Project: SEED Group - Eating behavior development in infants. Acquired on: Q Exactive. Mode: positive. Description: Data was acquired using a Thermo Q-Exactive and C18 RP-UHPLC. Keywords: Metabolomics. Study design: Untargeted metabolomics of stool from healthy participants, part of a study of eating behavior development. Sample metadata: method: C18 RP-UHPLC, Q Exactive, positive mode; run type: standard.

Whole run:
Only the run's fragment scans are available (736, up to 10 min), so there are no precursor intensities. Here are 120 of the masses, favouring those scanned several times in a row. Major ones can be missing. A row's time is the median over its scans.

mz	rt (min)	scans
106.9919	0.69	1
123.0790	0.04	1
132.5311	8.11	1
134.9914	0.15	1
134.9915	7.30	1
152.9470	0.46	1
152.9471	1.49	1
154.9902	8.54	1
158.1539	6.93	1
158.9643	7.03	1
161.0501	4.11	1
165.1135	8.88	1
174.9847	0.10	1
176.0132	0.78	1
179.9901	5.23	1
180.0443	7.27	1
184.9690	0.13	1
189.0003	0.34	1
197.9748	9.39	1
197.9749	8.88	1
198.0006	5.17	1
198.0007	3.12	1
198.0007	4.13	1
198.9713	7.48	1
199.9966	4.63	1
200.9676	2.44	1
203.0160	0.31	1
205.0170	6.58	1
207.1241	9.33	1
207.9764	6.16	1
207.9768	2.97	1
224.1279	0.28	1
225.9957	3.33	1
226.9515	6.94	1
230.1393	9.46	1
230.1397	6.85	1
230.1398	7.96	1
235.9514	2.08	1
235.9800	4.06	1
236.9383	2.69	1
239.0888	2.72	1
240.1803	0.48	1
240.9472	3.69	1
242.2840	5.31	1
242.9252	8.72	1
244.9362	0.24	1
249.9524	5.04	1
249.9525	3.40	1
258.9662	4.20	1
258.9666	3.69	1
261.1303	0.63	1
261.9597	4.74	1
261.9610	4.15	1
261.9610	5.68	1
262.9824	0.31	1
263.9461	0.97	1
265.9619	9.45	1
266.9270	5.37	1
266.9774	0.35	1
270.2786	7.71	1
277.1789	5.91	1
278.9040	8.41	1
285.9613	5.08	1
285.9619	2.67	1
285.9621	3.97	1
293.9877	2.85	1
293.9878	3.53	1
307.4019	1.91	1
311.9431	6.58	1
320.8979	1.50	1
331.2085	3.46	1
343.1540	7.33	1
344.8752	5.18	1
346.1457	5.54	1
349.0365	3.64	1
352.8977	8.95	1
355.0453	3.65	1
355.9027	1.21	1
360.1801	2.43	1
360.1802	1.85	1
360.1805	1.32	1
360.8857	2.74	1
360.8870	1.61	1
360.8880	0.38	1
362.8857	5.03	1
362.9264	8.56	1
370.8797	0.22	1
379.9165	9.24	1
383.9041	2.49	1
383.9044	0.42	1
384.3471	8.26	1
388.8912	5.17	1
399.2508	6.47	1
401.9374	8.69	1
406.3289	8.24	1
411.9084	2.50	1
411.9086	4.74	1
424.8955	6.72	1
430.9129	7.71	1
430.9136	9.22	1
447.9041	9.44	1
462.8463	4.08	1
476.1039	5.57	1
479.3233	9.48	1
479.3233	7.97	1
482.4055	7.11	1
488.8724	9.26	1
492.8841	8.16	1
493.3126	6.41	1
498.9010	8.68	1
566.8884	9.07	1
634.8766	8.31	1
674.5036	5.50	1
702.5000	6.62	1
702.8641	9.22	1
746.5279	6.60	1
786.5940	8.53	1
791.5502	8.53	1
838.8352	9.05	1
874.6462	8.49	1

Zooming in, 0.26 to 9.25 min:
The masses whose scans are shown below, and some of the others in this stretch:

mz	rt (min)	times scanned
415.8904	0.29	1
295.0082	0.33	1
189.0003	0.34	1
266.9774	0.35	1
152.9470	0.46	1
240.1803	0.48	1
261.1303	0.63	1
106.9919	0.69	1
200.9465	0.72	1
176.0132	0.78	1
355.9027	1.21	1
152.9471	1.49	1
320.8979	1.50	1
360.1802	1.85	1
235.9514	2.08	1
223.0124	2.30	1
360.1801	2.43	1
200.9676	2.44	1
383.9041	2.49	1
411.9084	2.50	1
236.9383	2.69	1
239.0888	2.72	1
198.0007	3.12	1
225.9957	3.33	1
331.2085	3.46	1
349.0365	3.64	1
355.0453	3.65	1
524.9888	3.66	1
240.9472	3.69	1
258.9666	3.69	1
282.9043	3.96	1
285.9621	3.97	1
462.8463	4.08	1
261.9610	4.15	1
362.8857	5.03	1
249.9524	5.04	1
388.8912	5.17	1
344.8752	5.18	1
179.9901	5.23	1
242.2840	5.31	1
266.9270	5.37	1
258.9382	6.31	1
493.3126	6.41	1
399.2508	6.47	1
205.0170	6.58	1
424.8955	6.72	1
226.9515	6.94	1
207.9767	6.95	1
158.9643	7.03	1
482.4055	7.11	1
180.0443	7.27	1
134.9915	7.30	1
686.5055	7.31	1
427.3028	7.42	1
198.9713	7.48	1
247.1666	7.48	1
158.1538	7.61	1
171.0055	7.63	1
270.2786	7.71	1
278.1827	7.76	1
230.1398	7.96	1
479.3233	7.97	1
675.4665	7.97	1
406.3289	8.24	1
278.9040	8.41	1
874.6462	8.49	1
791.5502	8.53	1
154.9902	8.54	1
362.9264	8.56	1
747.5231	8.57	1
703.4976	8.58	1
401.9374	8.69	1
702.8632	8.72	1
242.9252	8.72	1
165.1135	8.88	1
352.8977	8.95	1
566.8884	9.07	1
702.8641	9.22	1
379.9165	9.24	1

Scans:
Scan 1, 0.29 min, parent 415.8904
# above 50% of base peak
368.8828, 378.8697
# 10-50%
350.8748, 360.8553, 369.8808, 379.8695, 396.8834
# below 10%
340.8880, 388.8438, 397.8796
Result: Likely inorganic or metal-containing ion. (p = 0.65)

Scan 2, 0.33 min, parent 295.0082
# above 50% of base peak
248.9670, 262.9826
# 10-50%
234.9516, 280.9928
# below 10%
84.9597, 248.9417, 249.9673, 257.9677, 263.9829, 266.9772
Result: Likely inorganic or metal-containing ion. (p = 0.65)

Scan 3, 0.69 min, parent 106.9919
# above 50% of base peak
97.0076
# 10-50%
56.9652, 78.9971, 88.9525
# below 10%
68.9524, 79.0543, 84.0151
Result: Likely aluminium adduct ion: AlCH4O4+. (p = 0.80)

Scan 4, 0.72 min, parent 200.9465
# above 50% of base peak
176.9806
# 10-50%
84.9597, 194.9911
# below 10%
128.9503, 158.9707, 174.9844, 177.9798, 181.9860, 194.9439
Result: Likely inorganic or metal-containing ion. (p = 0.80)

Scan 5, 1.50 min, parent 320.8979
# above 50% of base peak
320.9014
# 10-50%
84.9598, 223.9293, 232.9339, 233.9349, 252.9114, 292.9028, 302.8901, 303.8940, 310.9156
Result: Likely inorganic or metal-containing ion. (p = 0.80)

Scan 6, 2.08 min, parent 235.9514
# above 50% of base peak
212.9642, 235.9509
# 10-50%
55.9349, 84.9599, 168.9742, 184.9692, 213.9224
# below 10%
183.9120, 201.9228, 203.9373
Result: Likely inorganic or metal-containing ion. (p = 0.80)

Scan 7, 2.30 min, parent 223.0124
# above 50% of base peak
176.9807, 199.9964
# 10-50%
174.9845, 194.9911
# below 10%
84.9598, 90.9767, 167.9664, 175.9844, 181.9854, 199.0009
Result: Likely metal adduct ion. (p = 0.66)

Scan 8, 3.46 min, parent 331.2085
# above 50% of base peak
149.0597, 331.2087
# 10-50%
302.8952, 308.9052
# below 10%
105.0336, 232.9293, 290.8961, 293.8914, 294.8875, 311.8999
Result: Tentative composition C15H32NaO6+. Another ion of the same compound would help confirm this.

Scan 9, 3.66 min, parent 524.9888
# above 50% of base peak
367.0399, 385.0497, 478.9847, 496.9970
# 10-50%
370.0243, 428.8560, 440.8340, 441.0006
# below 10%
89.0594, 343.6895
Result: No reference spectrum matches. Tentative formulas, best first: C19H13N2O12S2+, score 0.12. Losses from the precursor: CH2O2 to 478.9847.

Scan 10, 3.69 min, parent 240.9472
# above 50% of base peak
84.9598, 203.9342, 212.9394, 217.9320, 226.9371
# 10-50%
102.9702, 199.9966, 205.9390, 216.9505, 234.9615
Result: Likely inorganic or metal-containing ion. (p = 0.80)

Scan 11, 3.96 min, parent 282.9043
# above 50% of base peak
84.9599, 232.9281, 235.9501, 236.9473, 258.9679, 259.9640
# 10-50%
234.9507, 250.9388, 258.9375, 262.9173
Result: Likely inorganic or metal-containing ion. (p = 0.80)

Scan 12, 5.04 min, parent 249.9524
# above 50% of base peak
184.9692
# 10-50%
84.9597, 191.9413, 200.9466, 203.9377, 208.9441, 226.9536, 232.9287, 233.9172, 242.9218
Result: Likely inorganic or metal-containing ion. (p = 0.80)

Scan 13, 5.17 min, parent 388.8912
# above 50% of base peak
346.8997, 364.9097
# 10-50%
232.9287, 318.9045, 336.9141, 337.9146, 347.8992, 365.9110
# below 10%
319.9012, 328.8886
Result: Likely inorganic or metal-containing ion. (p = 0.80)

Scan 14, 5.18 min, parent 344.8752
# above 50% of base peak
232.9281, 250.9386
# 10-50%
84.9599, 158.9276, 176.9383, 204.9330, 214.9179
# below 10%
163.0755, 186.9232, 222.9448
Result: Likely inorganic or metal-containing ion. (p = 0.80)

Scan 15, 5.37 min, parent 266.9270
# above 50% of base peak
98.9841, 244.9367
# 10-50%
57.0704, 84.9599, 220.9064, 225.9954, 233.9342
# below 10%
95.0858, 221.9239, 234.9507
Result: Likely inorganic or metal-containing ion. (p = 0.65)

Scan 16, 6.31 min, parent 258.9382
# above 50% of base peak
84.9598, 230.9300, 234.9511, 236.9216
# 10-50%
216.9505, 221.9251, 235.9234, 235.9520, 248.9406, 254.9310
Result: Likely inorganic or metal-containing ion. (p = 0.65)

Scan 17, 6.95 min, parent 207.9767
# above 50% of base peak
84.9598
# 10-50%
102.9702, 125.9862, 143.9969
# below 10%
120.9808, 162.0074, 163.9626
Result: Likely inorganic or metal-containing ion. (p = 0.80)

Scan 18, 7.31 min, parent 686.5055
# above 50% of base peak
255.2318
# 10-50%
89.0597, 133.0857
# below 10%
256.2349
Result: [M+NH4]+ of C34H68O12; a weak lead is CCCCCCCCCCCCCC(=O)OCCOCCOCCOCCOCCOCCOCCOCCOCCOCCO or something close to it. (p = 0.52). Likely class: Fatty Acyls.
Candidates for C34H68O12 [M+NH4]+, with the chance of each: 37% CCCCCCCCCCCCCC(=O)OCCOCCOCCOCCOCCOCCOCCOCCOCCOCCO | 63% not listed
Annotated peaks: 89.0597 C4H9O2+ | 133.0857 C6H13O3+ | 255.2318 C16H31O2+

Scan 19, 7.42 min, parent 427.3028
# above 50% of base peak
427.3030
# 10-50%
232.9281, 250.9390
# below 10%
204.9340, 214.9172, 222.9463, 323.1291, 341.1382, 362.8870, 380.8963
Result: Tentative composition C22H44NaO6+. Another ion of the same compound would help confirm this.

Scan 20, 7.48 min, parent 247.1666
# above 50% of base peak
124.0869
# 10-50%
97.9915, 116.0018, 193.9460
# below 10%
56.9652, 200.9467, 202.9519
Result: Tentative composition C12H19N6+. The call may need more than this one scan. (p = 0.71).
Annotated peaks: 124.0869 C6H10N3+ (C6H9N3 lost)

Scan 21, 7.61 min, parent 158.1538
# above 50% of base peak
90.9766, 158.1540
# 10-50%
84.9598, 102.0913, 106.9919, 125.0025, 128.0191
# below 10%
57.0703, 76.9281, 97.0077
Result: Tentative composition C9H20NO+. The call may need more than this one scan. Some main peaks are unassigned, so the spectrum may be mixed.

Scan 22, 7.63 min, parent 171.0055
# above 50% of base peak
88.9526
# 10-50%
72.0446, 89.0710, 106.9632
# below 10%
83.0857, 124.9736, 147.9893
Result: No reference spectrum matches. No formula scored well.

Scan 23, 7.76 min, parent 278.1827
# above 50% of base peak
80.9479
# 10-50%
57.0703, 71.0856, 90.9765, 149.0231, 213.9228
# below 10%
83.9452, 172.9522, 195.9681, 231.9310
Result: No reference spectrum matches. No formula scored well.

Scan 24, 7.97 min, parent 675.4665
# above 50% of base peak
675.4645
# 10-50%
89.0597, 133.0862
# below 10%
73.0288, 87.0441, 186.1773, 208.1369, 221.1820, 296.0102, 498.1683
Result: Tentative composition C34H68NaO11+. Another ion of the same compound would help confirm this. (p = 0.73).
Annotated peaks: 73.0288 C3H5O2+ | 87.0441 C4H7O2+ | 89.0597 C4H9O2+ | 133.0862 C6H13O3+ | 675.4645 C34H68NaO11+ precursor

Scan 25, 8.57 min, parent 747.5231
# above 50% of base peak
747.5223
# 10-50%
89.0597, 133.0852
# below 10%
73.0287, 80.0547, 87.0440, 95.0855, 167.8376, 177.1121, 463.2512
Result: [M+Na]+ of C38H76O12; a weak lead is CCCCCCCCCCCCCCCCCC(=O)OCCOCCOCCOCCOCCOCCOCCOCCOCCOCCO or something close to it. Another ion of the same compound would help confirm this. (p = 0.52).
Annotated peaks: 73.0287 C3H5O2+ | 87.0440 C4H7O2+ | 89.0597 C4H9O2+ | 95.0855 C7H11+ | 133.0852 C6H13O3+ | 177.1121 C8H17O4+ | 463.2512 C20H40NaO10+ | 747.5223 C38H76NaO12+ precursor

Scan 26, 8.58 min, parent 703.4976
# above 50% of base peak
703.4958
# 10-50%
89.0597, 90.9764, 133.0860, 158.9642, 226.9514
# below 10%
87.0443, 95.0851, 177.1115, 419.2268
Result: Ion formula C36H72NaO11+; adduct and structure open. Another ion of the same compound would help confirm this.

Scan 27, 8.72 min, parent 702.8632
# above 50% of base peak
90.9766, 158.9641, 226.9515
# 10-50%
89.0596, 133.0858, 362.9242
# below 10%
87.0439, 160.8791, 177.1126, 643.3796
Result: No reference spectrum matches. No formula scored well.

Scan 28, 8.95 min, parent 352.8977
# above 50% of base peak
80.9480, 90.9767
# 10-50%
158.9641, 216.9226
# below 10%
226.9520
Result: Likely inorganic or metal-containing ion. (p = 0.80)

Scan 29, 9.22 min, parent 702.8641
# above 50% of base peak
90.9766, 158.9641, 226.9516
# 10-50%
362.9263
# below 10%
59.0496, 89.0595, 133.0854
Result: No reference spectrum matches. No formula scored well.

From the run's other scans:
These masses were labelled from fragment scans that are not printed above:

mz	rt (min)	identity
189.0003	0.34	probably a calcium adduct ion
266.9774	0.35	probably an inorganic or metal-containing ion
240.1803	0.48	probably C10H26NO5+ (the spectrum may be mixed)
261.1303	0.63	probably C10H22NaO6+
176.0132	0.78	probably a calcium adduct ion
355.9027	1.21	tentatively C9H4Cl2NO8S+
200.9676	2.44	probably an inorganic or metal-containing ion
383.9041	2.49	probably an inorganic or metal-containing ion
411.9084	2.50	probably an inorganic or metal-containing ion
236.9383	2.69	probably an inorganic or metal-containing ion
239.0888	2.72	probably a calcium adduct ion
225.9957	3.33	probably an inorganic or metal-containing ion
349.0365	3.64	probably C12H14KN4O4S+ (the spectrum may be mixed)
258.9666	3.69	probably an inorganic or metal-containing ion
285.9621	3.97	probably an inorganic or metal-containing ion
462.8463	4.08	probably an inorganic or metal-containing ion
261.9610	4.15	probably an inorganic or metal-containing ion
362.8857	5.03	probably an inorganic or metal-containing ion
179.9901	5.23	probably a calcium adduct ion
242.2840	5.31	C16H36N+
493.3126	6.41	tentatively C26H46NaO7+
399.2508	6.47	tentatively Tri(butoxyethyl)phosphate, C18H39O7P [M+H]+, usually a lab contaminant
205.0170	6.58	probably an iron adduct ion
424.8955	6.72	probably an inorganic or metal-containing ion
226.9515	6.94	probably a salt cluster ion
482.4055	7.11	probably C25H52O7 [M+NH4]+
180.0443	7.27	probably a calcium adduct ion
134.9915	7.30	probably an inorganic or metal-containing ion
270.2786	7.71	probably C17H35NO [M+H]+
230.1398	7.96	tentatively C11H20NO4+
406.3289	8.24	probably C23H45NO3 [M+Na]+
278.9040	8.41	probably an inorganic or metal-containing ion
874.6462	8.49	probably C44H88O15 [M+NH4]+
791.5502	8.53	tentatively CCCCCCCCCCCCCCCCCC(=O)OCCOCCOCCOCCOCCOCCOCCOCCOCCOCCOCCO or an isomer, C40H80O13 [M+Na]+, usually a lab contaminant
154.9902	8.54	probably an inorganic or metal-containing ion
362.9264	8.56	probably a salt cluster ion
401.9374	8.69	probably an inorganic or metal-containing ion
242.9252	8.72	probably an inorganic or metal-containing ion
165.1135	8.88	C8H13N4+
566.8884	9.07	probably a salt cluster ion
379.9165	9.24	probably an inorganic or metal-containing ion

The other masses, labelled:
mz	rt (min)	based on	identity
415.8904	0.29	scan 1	probably an inorganic or metal-containing ion
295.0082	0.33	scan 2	probably an inorganic or metal-containing ion
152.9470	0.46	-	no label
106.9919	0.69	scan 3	probably an aluminium adduct ion
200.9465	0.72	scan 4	probably an inorganic or metal-containing ion
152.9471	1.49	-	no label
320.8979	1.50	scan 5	probably an inorganic or metal-containing ion
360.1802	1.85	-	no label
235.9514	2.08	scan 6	probably an inorganic or metal-containing ion
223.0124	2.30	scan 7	probably a metal adduct ion
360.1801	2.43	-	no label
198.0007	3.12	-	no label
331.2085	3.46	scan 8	tentatively C15H32NaO6+
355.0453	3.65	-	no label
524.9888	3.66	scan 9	no label
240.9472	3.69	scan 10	probably an inorganic or metal-containing ion
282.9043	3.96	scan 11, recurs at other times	probably an inorganic or metal-containing ion (perhaps background, or a peak's tail)
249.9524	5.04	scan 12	probably an inorganic or metal-containing ion
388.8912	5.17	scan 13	probably an inorganic or metal-containing ion
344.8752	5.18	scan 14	probably an inorganic or metal-containing ion
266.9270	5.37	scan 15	probably an inorganic or metal-containing ion
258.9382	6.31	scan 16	probably an inorganic or metal-containing ion
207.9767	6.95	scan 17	probably an inorganic or metal-containing ion
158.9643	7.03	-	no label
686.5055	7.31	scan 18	tentatively CCCCCCCCCCCCCC(=O)OCCOCCOCCOCCOCCOCCOCCOCCOCCOCCO or an isomer, C34H68O12 [M+NH4]+, usually a lab contaminant
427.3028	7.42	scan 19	tentatively C22H44NaO6+
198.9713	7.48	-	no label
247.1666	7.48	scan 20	tentatively C12H19N6+
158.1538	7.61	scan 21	tentatively C9H20NO+ (the spectrum may be mixed)
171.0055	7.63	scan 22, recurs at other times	no label (perhaps background, or a peak's tail)
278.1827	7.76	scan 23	no label
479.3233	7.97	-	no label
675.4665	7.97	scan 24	tentatively C34H68NaO11+
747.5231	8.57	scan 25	tentatively CCCCCCCCCCCCCCCCCC(=O)OCCOCCOCCOCCOCCOCCOCCOCCOCCOCCO or an isomer, C38H76O12 [M+Na]+, usually a lab contaminant
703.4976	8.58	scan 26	probably C36H72NaO11+
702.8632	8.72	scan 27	no label
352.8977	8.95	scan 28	probably an inorganic or metal-containing ion
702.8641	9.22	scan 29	no label